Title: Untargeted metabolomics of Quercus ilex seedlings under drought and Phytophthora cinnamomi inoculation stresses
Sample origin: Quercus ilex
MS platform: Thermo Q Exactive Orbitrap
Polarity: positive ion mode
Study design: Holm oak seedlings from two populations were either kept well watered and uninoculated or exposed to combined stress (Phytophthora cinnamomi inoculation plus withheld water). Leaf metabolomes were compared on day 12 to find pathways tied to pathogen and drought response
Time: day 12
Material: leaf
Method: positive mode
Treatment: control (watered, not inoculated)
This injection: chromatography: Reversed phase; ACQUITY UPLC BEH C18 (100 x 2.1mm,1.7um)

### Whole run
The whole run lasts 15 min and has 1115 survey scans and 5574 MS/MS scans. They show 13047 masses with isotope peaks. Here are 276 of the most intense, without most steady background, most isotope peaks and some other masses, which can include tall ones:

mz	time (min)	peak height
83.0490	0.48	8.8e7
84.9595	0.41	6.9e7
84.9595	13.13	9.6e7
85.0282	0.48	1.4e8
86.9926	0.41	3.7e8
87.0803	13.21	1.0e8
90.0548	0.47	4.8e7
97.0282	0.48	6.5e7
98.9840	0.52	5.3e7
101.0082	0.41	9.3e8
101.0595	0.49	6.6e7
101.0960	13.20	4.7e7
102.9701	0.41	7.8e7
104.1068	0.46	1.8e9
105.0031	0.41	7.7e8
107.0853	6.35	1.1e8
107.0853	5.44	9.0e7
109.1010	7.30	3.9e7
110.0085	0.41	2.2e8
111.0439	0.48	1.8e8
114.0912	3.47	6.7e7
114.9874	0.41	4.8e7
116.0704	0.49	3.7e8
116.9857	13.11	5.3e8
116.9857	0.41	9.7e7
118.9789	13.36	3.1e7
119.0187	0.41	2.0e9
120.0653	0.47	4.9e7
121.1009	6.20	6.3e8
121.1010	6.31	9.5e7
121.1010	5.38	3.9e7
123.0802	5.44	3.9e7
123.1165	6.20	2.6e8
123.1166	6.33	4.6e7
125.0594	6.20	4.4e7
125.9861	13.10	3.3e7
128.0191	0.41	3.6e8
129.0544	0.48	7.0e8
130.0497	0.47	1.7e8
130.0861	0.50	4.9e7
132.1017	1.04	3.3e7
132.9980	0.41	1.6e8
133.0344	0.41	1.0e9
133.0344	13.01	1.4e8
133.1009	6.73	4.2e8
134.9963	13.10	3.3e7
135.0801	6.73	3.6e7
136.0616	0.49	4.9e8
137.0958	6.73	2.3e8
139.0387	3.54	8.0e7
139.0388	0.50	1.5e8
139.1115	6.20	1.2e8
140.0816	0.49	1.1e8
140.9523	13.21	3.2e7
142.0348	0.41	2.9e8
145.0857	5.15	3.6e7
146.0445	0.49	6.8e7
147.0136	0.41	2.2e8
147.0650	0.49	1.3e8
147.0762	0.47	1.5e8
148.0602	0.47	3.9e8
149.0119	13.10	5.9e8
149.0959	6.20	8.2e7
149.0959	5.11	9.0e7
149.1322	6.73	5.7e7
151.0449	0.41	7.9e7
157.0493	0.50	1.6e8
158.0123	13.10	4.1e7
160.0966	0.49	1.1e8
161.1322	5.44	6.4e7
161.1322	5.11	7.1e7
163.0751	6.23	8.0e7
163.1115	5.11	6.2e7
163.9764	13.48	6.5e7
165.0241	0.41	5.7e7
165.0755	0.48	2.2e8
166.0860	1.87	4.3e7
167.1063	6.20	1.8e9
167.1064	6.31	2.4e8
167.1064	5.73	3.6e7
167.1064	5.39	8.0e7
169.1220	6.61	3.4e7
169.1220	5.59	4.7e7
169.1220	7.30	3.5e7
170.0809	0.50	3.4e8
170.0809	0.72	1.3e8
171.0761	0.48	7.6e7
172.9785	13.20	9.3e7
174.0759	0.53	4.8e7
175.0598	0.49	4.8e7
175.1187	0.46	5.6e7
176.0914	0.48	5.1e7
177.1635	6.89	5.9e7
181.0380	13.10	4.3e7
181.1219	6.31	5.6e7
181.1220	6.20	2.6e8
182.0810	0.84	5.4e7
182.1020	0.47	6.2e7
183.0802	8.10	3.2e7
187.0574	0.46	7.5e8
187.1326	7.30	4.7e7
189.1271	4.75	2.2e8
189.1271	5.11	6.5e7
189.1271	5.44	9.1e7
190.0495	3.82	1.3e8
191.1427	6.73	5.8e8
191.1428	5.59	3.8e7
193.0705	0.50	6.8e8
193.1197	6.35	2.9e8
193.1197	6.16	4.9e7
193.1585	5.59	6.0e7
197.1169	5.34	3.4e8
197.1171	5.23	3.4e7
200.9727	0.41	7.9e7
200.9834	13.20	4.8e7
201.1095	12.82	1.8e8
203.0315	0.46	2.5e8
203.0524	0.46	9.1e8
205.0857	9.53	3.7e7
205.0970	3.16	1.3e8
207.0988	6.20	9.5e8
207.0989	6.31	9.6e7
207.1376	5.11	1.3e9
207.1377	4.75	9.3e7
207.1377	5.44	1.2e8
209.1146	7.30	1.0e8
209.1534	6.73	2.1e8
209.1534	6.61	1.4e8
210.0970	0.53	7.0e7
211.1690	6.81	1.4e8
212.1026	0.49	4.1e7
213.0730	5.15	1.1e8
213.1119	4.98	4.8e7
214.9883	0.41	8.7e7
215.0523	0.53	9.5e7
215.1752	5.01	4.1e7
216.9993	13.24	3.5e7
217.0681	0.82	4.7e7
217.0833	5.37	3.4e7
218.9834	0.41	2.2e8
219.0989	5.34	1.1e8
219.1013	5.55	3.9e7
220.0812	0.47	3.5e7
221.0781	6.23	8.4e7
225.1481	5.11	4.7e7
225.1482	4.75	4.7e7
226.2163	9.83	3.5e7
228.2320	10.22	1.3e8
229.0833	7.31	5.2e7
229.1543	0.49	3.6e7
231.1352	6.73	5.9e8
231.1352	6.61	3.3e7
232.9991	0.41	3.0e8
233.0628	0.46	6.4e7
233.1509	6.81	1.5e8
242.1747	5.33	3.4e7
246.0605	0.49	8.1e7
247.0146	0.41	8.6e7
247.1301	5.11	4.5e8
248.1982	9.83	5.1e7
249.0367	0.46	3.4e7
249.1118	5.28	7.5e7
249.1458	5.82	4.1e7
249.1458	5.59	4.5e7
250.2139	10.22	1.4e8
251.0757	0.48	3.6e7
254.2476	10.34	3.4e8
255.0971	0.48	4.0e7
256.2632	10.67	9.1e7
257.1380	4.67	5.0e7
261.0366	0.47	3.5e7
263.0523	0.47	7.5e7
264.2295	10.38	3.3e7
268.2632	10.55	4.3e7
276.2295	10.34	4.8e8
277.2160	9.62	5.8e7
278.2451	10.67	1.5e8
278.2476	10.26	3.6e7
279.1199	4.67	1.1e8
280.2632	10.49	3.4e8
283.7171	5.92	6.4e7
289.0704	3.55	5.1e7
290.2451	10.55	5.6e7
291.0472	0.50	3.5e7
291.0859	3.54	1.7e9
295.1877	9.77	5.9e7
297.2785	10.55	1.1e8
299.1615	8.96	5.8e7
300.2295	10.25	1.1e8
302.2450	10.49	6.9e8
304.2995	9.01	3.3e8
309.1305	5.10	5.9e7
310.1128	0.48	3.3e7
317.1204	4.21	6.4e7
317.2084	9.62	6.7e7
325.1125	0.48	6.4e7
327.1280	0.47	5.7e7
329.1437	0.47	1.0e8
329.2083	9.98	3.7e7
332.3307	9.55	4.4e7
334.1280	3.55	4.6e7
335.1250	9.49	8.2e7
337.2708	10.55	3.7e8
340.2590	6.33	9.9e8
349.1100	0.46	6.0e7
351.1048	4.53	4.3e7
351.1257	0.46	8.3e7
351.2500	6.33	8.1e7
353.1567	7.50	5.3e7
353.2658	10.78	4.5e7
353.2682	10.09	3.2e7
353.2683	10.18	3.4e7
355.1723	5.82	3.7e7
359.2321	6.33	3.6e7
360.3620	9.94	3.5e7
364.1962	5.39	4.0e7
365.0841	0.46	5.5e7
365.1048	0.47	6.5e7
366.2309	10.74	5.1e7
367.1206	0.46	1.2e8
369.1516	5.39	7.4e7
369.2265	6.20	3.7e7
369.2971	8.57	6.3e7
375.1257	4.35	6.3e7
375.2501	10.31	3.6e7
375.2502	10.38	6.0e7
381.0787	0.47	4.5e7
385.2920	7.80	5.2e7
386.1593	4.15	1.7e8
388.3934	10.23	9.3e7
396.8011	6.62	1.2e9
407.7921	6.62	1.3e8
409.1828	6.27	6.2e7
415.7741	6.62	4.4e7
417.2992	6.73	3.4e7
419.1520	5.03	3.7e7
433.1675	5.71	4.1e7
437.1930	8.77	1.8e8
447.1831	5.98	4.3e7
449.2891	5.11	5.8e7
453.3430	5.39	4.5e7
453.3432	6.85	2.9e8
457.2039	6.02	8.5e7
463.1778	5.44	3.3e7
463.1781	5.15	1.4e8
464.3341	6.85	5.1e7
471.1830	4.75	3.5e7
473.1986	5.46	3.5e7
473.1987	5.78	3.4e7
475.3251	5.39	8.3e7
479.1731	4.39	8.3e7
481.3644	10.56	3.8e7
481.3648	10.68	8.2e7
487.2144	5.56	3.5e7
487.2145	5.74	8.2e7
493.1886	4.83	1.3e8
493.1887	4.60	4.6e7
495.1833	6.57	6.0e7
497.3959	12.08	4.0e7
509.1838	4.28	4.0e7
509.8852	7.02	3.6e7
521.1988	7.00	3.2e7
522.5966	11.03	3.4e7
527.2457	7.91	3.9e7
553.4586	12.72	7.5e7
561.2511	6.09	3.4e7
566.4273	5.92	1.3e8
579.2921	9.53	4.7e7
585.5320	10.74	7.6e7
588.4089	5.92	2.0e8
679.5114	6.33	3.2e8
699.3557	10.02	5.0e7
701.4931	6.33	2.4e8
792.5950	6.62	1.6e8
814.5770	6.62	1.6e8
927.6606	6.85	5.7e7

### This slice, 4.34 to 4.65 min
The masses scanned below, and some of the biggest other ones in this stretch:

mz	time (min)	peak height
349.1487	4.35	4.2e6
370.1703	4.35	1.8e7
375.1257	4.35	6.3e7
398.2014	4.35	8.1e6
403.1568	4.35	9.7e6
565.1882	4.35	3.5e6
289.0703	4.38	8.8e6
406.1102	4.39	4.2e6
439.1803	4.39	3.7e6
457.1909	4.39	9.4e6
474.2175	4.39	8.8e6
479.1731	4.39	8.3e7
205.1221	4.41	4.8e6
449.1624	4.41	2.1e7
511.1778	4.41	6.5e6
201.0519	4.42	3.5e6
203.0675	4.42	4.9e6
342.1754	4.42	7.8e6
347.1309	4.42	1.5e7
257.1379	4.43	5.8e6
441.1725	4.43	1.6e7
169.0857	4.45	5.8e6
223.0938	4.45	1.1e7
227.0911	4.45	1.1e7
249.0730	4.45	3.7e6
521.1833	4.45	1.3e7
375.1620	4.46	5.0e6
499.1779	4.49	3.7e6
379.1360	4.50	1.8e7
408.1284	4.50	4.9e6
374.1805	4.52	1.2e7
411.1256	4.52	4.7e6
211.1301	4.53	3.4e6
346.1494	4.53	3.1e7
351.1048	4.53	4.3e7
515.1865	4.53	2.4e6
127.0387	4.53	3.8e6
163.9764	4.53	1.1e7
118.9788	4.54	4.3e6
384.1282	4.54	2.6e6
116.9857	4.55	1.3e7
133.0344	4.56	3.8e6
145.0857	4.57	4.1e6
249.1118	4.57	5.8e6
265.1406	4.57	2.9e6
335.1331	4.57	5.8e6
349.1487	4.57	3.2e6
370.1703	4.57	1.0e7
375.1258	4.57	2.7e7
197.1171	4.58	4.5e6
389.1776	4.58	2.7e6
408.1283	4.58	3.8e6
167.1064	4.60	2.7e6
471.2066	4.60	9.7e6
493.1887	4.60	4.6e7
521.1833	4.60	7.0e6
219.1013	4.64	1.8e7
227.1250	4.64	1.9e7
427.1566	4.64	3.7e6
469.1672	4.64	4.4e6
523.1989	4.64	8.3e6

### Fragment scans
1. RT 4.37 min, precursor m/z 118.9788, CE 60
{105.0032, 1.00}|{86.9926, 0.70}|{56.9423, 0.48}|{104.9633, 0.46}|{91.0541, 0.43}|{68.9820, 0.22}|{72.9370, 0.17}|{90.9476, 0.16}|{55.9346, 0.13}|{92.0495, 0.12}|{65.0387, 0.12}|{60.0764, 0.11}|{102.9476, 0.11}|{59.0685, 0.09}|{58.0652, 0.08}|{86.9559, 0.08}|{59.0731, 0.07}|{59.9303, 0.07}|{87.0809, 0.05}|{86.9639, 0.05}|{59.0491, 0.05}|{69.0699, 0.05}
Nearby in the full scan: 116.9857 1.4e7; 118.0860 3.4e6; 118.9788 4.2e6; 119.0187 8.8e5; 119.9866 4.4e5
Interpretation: Likely iron adduct ion: FeC2H7O2+.

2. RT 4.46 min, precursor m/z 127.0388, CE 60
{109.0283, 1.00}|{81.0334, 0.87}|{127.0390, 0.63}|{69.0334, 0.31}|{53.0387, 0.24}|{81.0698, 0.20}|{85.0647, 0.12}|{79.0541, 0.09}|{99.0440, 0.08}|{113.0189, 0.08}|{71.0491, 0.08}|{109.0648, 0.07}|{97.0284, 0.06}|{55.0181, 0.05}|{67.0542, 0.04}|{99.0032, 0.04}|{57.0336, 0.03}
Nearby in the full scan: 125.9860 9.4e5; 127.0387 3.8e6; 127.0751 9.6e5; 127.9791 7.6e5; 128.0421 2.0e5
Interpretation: Composition C6H7O3+; not identified further. Likely class: Organooxygen compounds.
Fragment ions:
- 127.0390 precursor
- 109.0283 C6H5O2+
- 99.0440 C5H7O2+
- 97.0284 C5H5O2+
- 81.0334 C5H5O+
- 71.0491 C4H7O+
- 69.0334 C4H5O+
- 55.0181 C3H3O+
- 53.0387 C4H5+

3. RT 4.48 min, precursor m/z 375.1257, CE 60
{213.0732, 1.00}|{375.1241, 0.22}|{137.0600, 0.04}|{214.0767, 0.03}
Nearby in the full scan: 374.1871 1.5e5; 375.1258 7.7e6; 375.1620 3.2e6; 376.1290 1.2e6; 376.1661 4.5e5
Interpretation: C14H24NaO10+; most likely C14H24O10 as [M+Na]+. No structure assigned.
Fragment ions:
- 375.1241 precursor
- 213.0732 C8H14NaO5+

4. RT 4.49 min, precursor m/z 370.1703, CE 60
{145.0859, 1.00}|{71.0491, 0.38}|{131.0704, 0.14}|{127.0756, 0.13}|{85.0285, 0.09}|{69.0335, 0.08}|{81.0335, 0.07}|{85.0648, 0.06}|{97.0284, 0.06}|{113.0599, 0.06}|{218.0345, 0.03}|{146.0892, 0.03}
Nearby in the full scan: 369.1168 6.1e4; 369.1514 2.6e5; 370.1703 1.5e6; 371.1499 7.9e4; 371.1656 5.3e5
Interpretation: Appears at about the same time as scan 3, and the two masses fit one molecule, C14H24O10, as [M+Na]+ there and [M+NH4]+ here. That would make the ion C14H28NO10+.
Fragment ions:
- 145.0859 C7H13O3+
- 131.0704 C6H11O3+
- 127.0756 C7H11O2+
- 113.0599 C6H9O2+
- 97.0284 C5H5O2+
- 85.0648 C5H9O+
- 85.0285 C4H5O2+
- 81.0335 C5H5O+
- 71.0491 C4H7O+
- 69.0335 C4H5O+

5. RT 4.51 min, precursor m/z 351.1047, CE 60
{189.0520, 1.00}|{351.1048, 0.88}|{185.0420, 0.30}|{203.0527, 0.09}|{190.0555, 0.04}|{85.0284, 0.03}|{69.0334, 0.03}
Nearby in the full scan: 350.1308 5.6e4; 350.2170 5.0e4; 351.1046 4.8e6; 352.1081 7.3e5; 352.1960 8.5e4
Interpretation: C15H20NaO8+; most likely C15H20O8 as [M+Na]+. No structure assigned.
Fragment ions:
- 351.1048 precursor
- 203.0527 C6H12NaO6+
- 189.0520 C9H10NaO3+
- 185.0420 C6H10NaO5+

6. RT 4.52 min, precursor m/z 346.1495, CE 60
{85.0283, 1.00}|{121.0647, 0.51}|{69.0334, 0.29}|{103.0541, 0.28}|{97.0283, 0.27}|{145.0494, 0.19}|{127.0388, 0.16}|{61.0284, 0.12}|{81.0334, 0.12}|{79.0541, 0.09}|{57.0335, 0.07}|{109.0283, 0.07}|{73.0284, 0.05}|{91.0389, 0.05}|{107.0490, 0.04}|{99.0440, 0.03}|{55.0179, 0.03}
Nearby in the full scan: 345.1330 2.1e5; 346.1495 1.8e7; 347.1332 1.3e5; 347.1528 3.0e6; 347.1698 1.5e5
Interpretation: Comes out with scan 5, and the two masses fit one molecule, C15H20O8, as [M+Na]+ there and [M+NH4]+ here. The ion is then C15H24NO8+.
Fragment ions:
- 145.0494 C6H9O4+
- 127.0388 C6H7O3+
- 121.0647 C8H9O+
- 109.0283 C6H5O2+
- 103.0541 C8H7+
- 97.0283 C5H5O2+
- 91.0389 C3H7O3+
- 85.0283 C4H5O2+
- 81.0334 C5H5O+
- 79.0541 C6H7+
- 73.0284 C3H5O2+
- 69.0334 C4H5O+
- 61.0284 C2H5O2+
- 57.0335 C3H5O+
Structure candidates for C15H20O8 [M+NH4]+, most likely first:
- 3-phenyllactyl-glucose, O=C(OC1OC(CO)C(O)C(O)C1O)C(O)Cc1ccccc1, p=14%
- O=C(O)C(Cc1ccccc1)OC1OC(CO)C(O)C(O)C1O (in silico), p=6%
- O=C(O)C(COC1OC(CO)C(O)C(O)C1O)c1ccccc1, p=3%
- something else, p=77%

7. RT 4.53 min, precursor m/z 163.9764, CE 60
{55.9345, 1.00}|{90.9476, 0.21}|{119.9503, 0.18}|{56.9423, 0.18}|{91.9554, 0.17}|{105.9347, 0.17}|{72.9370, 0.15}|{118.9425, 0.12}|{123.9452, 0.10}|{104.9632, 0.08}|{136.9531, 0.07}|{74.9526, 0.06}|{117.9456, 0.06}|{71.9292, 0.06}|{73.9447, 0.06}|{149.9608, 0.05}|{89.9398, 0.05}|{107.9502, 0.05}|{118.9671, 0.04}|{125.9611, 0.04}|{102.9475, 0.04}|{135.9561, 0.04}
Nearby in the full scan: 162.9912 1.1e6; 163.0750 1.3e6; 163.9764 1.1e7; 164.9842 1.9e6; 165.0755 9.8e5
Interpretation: Likely inorganic or metal-containing ion.

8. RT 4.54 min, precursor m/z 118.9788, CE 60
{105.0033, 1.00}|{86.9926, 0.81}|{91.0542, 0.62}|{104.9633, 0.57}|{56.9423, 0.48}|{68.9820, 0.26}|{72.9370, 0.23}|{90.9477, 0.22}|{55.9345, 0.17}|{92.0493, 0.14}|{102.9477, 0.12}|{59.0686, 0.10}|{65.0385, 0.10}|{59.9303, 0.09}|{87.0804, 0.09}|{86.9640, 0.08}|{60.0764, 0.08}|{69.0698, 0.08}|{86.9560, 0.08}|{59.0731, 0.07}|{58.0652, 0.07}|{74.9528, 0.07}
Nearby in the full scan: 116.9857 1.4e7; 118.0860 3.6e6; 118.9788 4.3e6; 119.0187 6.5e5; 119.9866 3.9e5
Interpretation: Mass differences fit C2H4 to 90.9477, C2H6O to 72.9370. No confident formula. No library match.

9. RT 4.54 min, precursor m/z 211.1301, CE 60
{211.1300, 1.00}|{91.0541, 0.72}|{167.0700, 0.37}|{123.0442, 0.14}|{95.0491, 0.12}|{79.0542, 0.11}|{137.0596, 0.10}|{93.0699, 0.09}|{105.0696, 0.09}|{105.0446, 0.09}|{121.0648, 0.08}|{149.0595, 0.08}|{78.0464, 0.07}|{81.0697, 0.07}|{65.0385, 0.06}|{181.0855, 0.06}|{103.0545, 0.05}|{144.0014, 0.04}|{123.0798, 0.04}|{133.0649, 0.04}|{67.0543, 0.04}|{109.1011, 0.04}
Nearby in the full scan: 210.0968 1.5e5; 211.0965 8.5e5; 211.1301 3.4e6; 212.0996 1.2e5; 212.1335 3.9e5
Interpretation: Tentative composition C10H20NaO3+.
Fragment ions:
- 211.1300 precursor
- 123.0798 C8H11O+
- 109.1011 C8H13+
- 105.0696 C8H9+
- 95.0491 C6H7O+
- 93.0699 C7H9+
- 91.0541 C7H7+
- 81.0697 C6H9+
- 79.0542 C6H7+
- 67.0543 C5H7+
- 65.0385 C5H5+

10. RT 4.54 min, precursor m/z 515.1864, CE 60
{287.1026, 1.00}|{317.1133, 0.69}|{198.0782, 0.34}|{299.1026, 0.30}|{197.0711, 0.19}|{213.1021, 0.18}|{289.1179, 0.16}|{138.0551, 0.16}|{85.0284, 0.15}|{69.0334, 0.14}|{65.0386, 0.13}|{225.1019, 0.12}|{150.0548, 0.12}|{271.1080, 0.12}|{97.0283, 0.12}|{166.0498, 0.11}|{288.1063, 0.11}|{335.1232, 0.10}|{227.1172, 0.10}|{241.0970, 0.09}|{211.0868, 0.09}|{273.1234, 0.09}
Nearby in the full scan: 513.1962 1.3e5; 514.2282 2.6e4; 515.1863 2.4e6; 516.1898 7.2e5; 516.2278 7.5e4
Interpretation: Mass differences fit C6H12O6 to 335.1232. Tentative formulas, best first: C22H31N2O12+, score 0.69. If right, neutral C22H30N2O12, [M+H]+. Under C22H31N2O12+: assigned ions: 335.1232 C16H19N2O6+, 317.1133 C16H17N2O5+, 289.1179 C15H17N2O4+, 287.1026 C15H15N2O4+, 273.1234 C15H17N2O3+, 271.1080 C15H15N2O3+, 241.0970 C14H13N2O2+, 227.1172 C14H15N2O+, 225.1019 C14H13N2O+, 213.1021 C13H13N2O+, 211.0868 C13H11N2O+, 197.0711 C12H9N2O+, 166.0498 C8H8NO3+, 150.0548 C8H8NO2+, 138.0551 C7H8NO2+, 97.0283 C5H5O2+, 85.0284 C4H5O2+, 69.0334 C4H5O+, 65.0386 C5H5+. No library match.

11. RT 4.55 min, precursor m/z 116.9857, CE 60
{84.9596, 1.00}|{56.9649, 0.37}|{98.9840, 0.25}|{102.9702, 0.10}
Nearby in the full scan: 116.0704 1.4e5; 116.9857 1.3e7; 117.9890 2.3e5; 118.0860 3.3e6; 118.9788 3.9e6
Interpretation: Likely inorganic or metal-containing ion.

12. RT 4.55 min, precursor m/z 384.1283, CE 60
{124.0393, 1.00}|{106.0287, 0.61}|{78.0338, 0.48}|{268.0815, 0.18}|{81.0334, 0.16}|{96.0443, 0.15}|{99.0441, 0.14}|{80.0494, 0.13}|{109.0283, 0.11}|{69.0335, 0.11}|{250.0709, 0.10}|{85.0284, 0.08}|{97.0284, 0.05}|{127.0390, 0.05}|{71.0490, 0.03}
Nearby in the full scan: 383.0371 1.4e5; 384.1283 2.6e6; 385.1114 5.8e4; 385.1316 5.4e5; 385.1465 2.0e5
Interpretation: Tentative composition C17H22NO9+.
Fragment ions:
- 268.0815 C12H14NO6+
- 250.0709 C12H12NO5+
- 127.0390 C6H7O3+
- 124.0393 C6H6NO2+
- 109.0283 C6H5O2+
- 106.0287 C6H4NO+
- 99.0441 C5H7O2+
- 97.0284 C5H5O2+
- 96.0443 C5H6NO+
- 85.0284 C4H5O2+
- 81.0334 C5H5O+
- 80.0494 C5H6N+
- 78.0338 C5H4N+
- 69.0335 C4H5O+

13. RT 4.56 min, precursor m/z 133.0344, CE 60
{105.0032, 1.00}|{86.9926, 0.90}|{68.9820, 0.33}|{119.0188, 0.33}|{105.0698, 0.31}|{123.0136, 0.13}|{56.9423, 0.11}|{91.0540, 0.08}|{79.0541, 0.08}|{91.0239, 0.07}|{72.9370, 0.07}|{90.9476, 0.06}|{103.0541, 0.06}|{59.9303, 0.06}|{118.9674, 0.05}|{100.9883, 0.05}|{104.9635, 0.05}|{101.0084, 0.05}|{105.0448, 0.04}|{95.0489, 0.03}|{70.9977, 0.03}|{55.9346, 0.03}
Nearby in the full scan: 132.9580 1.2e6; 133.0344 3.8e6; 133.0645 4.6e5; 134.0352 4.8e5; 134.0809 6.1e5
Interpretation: Likely magnesium adduct ion: MgC3H9O4+.

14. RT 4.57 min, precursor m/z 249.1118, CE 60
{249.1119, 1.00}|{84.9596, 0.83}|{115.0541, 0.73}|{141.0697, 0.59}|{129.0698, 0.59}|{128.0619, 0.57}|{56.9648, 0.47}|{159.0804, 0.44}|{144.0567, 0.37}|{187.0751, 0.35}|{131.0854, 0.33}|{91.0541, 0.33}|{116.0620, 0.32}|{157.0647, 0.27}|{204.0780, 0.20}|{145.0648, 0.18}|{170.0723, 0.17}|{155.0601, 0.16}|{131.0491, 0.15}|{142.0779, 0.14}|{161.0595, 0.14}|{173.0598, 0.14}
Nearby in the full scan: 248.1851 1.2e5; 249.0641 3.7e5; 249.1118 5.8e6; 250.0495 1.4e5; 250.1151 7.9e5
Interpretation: Composition C14H17O4+; not identified further.
Fragment ions:
- 249.1119 precursor
- 204.0780 C12H12O3+•
- 187.0751 C12H11O2+
- 173.0598 C11H9O2+
- 170.0723 C12H10O+•
- 161.0595 C10H9O2+
- 159.0804 C11H11O+
- 157.0647 C11H9O+
- 145.0648 C10H9O+
- 144.0567 C10H8O+•
- 142.0779 C11H10+•
- 141.0697 C11H9+
- 131.0854 C10H11+
- 131.0491 C9H7O+
- 129.0698 C10H9+
- 128.0619 C10H8+•
- 116.0620 C9H8+•
- 115.0541 C9H7+
- 91.0541 C7H7+

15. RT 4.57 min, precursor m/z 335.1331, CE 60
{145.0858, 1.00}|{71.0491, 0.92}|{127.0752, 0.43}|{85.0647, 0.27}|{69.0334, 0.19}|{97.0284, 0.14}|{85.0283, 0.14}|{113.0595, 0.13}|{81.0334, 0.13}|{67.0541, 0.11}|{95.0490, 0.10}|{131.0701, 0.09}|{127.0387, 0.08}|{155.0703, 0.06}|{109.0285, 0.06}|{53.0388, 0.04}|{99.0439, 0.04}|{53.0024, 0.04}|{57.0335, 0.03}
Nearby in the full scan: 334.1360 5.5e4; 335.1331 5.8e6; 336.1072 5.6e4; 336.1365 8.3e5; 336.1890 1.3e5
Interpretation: Composition C14H23O9+; not identified further.
Fragment ions:
- 155.0703 C8H11O3+
- 145.0858 C7H13O3+
- 131.0701 C6H11O3+
- 127.0752 C7H11O2+
- 127.0387 C6H7O3+
- 113.0595 C6H9O2+
- 109.0285 C6H5O2+
- 97.0284 C5H5O2+
- 95.0490 C6H7O+
- 85.0647 C5H9O+
- 85.0283 C4H5O2+
- 81.0334 C5H5O+
- 71.0491 C4H7O+
- 69.0334 C4H5O+
- 67.0541 C5H7+
- 53.0388 C4H5+

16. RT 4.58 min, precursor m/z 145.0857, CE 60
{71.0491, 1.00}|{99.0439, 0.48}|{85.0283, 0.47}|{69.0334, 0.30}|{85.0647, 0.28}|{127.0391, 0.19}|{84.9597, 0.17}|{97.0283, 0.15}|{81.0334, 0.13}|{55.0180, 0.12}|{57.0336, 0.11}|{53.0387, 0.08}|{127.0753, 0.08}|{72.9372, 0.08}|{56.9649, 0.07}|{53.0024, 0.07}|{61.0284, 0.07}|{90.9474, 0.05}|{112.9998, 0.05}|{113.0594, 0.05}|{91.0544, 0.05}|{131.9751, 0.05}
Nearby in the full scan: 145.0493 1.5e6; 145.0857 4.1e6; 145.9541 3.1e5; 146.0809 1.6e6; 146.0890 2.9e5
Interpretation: Composition C7H13O3+; not identified further.
Fragment ions:
- 127.0753 C7H11O2+
- 113.0594 C6H9O2+
- 99.0439 C5H7O2+
- 97.0283 C5H5O2+
- 91.0544 C7H7+
- 85.0647 C5H9O+
- 85.0283 C4H5O2+
- 81.0334 C5H5O+
- 71.0491 C4H7O+
- 69.0334 C4H5O+
- 61.0284 C2H5O2+
- 57.0336 C3H5O+
- 55.0180 C3H3O+
- 53.0387 C4H5+
- 53.0024 C3HO+

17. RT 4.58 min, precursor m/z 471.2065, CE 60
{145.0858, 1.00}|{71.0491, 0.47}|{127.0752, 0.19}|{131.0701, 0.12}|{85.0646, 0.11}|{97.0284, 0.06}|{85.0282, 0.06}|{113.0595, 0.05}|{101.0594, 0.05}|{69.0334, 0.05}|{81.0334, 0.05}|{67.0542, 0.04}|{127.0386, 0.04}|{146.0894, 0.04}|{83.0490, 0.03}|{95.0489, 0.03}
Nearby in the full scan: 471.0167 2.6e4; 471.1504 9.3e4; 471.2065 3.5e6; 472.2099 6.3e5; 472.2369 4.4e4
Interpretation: C19H35O13+; most likely C19H34O13 as [M+H]+. No structure assigned.
Fragment ions:
- 145.0858 C7H13O3+
- 131.0701 C6H11O3+
- 127.0752 C7H11O2+
- 127.0386 C6H7O3+
- 113.0595 C6H9O2+
- 101.0594 C5H9O2+
- 97.0284 C5H5O2+
- 85.0646 C5H9O+
- 85.0282 C4H5O2+
- 81.0334 C5H5O+
- 71.0491 C4H7O+
- 69.0334 C4H5O+
- 67.0542 C5H7+

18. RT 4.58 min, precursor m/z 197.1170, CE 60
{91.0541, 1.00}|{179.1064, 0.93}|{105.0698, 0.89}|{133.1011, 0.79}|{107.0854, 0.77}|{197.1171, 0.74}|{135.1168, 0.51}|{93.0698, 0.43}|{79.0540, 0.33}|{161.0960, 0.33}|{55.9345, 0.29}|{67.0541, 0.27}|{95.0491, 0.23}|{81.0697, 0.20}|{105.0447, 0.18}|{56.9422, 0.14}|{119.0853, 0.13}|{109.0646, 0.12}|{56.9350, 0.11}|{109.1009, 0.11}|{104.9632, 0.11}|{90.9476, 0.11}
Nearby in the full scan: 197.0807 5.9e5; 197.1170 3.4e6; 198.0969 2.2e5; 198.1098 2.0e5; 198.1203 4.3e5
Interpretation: Likely Loliolide, CC1(C)CC(O)CC2(C)OC(=O)C=C12 (C11H16O3, [M+H]+).
Fragment ions:
- 197.1171 precursor
- 179.1064 C11H15O2+
- 161.0960 C11H13O+
- 135.1168 C10H15+
- 133.1011 C10H13+
- 119.0853 C9H11+
- 109.1009 C8H13+
- 109.0646 C7H9O+
- 107.0854 C8H11+
- 105.0698 C8H9+
- 95.0491 C6H7O+
- 93.0698 C7H9+
- 91.0541 C7H7+
- 81.0697 C6H9+
- 79.0540 C6H7+
- 67.0541 C5H7+
Structure candidates for C11H16O3 [M+H]+, most likely first:
- Loliolide, CC1(C)CC(O)CC2(C)OC(=O)C=C12, p=85%
- something else, p=15%

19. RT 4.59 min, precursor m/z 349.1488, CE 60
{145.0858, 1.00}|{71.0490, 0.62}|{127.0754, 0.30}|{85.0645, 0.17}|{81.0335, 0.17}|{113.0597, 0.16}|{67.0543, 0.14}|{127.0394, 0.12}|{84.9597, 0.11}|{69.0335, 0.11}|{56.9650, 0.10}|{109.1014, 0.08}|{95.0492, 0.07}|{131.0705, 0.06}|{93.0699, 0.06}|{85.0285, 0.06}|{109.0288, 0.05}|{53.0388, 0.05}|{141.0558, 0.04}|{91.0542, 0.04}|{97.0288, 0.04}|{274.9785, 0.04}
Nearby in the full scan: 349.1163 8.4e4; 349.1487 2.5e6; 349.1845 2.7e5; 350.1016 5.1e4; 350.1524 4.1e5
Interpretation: Composition C15H25O9+; not identified further.
Fragment ions:
- 145.0858 C7H13O3+
- 131.0705 C6H11O3+
- 127.0754 C7H11O2+
- 127.0394 C6H7O3+
- 113.0597 C6H9O2+
- 109.1014 C8H13+
- 109.0288 C6H5O2+
- 95.0492 C6H7O+
- 93.0699 C7H9+
- 85.0645 C5H9O+
- 85.0285 C4H5O2+
- 81.0335 C5H5O+
- 71.0490 C4H7O+
- 69.0335 C4H5O+
- 67.0543 C5H7+
- 53.0388 C4H5+

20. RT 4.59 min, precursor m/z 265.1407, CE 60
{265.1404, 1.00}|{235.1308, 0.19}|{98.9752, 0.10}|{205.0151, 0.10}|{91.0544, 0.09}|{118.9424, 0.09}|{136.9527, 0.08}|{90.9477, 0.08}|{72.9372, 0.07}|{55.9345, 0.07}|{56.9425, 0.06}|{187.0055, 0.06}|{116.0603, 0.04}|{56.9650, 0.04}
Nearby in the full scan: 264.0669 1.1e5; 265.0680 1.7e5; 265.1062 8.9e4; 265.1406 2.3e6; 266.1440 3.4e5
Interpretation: Composition C13H22NaO4+; not identified further. Another ion of the same compound would help confirm this.

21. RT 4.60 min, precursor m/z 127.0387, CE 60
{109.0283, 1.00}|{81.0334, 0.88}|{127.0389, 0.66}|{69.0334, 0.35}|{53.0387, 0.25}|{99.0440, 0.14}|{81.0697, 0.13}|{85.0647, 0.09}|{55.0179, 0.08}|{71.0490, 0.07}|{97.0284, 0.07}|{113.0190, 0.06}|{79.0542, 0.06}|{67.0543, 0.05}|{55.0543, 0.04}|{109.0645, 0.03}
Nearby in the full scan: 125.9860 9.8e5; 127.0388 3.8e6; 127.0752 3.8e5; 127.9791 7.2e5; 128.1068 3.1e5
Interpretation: Composition C6H7O3+; not identified further. Likely class: Organooxygen compounds.
Fragment ions:
- 127.0389 precursor
- 109.0283 C6H5O2+
- 99.0440 C5H7O2+
- 97.0284 C5H5O2+
- 81.0334 C5H5O+
- 71.0490 C4H7O+
- 69.0334 C4H5O+
- 55.0179 C3H3O+
- 53.0387 C4H5+

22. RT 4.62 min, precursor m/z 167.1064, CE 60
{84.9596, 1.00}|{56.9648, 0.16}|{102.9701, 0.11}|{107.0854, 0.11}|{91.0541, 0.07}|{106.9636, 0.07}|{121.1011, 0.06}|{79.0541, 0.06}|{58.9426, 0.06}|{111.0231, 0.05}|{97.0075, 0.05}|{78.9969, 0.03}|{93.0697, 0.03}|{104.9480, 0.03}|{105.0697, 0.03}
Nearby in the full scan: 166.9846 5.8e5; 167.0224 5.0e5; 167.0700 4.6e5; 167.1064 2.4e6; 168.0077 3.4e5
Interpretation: C10H15O2+; most likely C10H14O2 as [M+H]+. No structure assigned. Some main peaks are unassigned, so the spectrum may be mixed.

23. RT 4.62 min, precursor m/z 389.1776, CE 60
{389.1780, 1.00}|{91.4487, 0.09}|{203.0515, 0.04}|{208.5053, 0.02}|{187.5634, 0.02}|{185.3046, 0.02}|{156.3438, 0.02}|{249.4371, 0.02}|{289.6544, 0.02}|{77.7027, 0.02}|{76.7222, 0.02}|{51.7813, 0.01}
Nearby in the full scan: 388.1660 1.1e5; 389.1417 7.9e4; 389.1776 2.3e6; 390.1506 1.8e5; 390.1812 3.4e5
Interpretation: Composition C16H30NaO9+; not identified further. This scan alone may not settle the call.

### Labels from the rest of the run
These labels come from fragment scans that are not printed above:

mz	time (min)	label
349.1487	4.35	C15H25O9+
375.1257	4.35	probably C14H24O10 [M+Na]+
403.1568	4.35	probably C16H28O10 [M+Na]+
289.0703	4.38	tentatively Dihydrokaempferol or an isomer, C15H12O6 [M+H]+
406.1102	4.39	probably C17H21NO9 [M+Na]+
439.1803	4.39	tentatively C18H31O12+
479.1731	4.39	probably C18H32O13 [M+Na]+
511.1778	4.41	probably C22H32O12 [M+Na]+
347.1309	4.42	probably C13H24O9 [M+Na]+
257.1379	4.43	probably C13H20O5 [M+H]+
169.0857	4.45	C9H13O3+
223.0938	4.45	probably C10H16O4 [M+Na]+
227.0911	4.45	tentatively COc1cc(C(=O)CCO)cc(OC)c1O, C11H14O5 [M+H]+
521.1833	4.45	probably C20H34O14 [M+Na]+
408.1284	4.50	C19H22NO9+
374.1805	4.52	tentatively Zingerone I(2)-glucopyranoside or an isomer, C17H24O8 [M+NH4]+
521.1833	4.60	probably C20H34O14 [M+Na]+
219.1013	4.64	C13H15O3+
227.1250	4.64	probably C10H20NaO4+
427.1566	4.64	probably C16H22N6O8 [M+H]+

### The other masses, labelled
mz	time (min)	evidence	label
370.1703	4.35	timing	probably [M+NH4]+ of the molecule that gives 375.1257 (C14H24O10)
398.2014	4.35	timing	probably [M+NH4]+ of the molecule that gives 403.1568 (C16H28O10)
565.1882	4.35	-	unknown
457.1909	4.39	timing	probably [M+H]+ of the molecule that gives 479.1731 (C18H32O13)
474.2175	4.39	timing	probably [M+NH4]+ of the molecule that gives 479.1731 (C18H32O13)
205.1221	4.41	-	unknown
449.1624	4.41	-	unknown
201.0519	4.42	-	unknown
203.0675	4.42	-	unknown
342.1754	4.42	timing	probably [M+NH4]+ of the molecule that gives 347.1309 (C13H24O9)
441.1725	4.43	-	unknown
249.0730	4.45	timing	probably [M+Na]+ of the molecule that gives 227.0911 (tentatively COc1cc(C(=O)CCO)cc(OC)c1O)
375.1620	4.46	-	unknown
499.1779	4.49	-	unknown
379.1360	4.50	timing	probably [M+Na]+ of the molecule that gives 374.1805 (tentatively Zingerone I(2)-glucopyranoside or an isomer)
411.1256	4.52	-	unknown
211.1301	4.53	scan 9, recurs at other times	tentatively C10H20NaO3+ (perhaps background, or a peak's tail)
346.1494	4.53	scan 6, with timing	probably [M+NH4]+ of the molecule that gives 351.1048 (C15H20O8)
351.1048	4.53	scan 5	probably C15H20O8 [M+Na]+
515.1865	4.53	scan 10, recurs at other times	unknown (perhaps background, or a peak's tail)
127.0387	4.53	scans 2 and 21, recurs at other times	C6H7O3+ (perhaps background, or a peak's tail)
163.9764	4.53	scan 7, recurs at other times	probably an inorganic or metal-containing ion (perhaps background, or a peak's tail)
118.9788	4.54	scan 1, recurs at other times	probably an iron adduct ion (perhaps background, or a peak's tail)
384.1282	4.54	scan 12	tentatively C17H22NO9+
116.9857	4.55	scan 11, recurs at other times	probably an inorganic or metal-containing ion (perhaps background, or a peak's tail)
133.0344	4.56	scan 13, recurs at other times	probably a magnesium adduct ion (perhaps background, or a peak's tail)
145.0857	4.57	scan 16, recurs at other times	C7H13O3+ (perhaps background, or a peak's tail)
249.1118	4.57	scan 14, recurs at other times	C14H17O4+ (perhaps background, or a peak's tail)
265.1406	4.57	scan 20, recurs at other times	probably C13H22NaO4+ (perhaps background, or a peak's tail)
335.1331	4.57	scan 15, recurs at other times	C14H23O9+ (perhaps background, or a peak's tail)
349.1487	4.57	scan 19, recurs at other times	C15H25O9+ (perhaps background, or a peak's tail)
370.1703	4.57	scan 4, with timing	probably [M+NH4]+ of the molecule that gives 375.1258 (C14H24O10)
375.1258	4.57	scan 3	probably C14H24O10 [M+Na]+
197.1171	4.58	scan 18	likely Loliolide, C11H16O3 [M+H]+
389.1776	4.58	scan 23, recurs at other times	probably C16H30NaO9+ (perhaps background, or a peak's tail)
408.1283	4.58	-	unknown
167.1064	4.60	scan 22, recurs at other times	probably C10H14O2 [M+H]+ (the spectrum may be mixed) (perhaps background, or a peak's tail)
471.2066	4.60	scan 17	probably C19H34O13 [M+H]+
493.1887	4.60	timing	probably [M+Na]+ of the molecule that gives 471.2066 (C19H34O13)
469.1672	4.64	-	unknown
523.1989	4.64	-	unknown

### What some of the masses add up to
- At 4.35 min, 2 masses probably come from one molecule, C14H24O10: 375.1257 [M+Na]+ and 370.1703 [M+NH4]+.
- At 4.35 min, 2 masses probably come from one molecule, C16H28O10: 403.1568 [M+Na]+ and 398.2014 [M+NH4]+.
- At 4.39 min, 3 masses probably come from one molecule, C18H32O13: 479.1731 [M+Na]+, 457.1909 [M+H]+ and 474.2175 [M+NH4]+.
- At 4.42 min, 2 masses probably come from one molecule, C13H24O9: 347.1309 [M+Na]+ and 342.1754 [M+NH4]+.
- At 4.45 min, 2 masses probably come from one molecule, tentatively COc1cc(C(=O)CCO)cc(OC)c1O (C11H14O5): 227.0911 [M+H]+ and 249.0730 [M+Na]+.
- At 4.52 min, 2 masses probably come from one molecule, tentatively Zingerone I(2)-glucopyranoside or an isomer (C17H24O8): 374.1805 [M+NH4]+ and 379.1360 [M+Na]+.
- At 4.53 min, 2 masses probably come from one molecule, C15H20O8: 351.1048 [M+Na]+ and 346.1494 [M+NH4]+.
- At 4.57 min, 2 masses probably come from one molecule, C14H24O10: 375.1258 [M+Na]+ and 370.1703 [M+NH4]+.
- At 4.60 min, 2 masses probably come from one molecule, C19H34O13: 471.2066 [M+H]+ and 493.1887 [M+Na]+.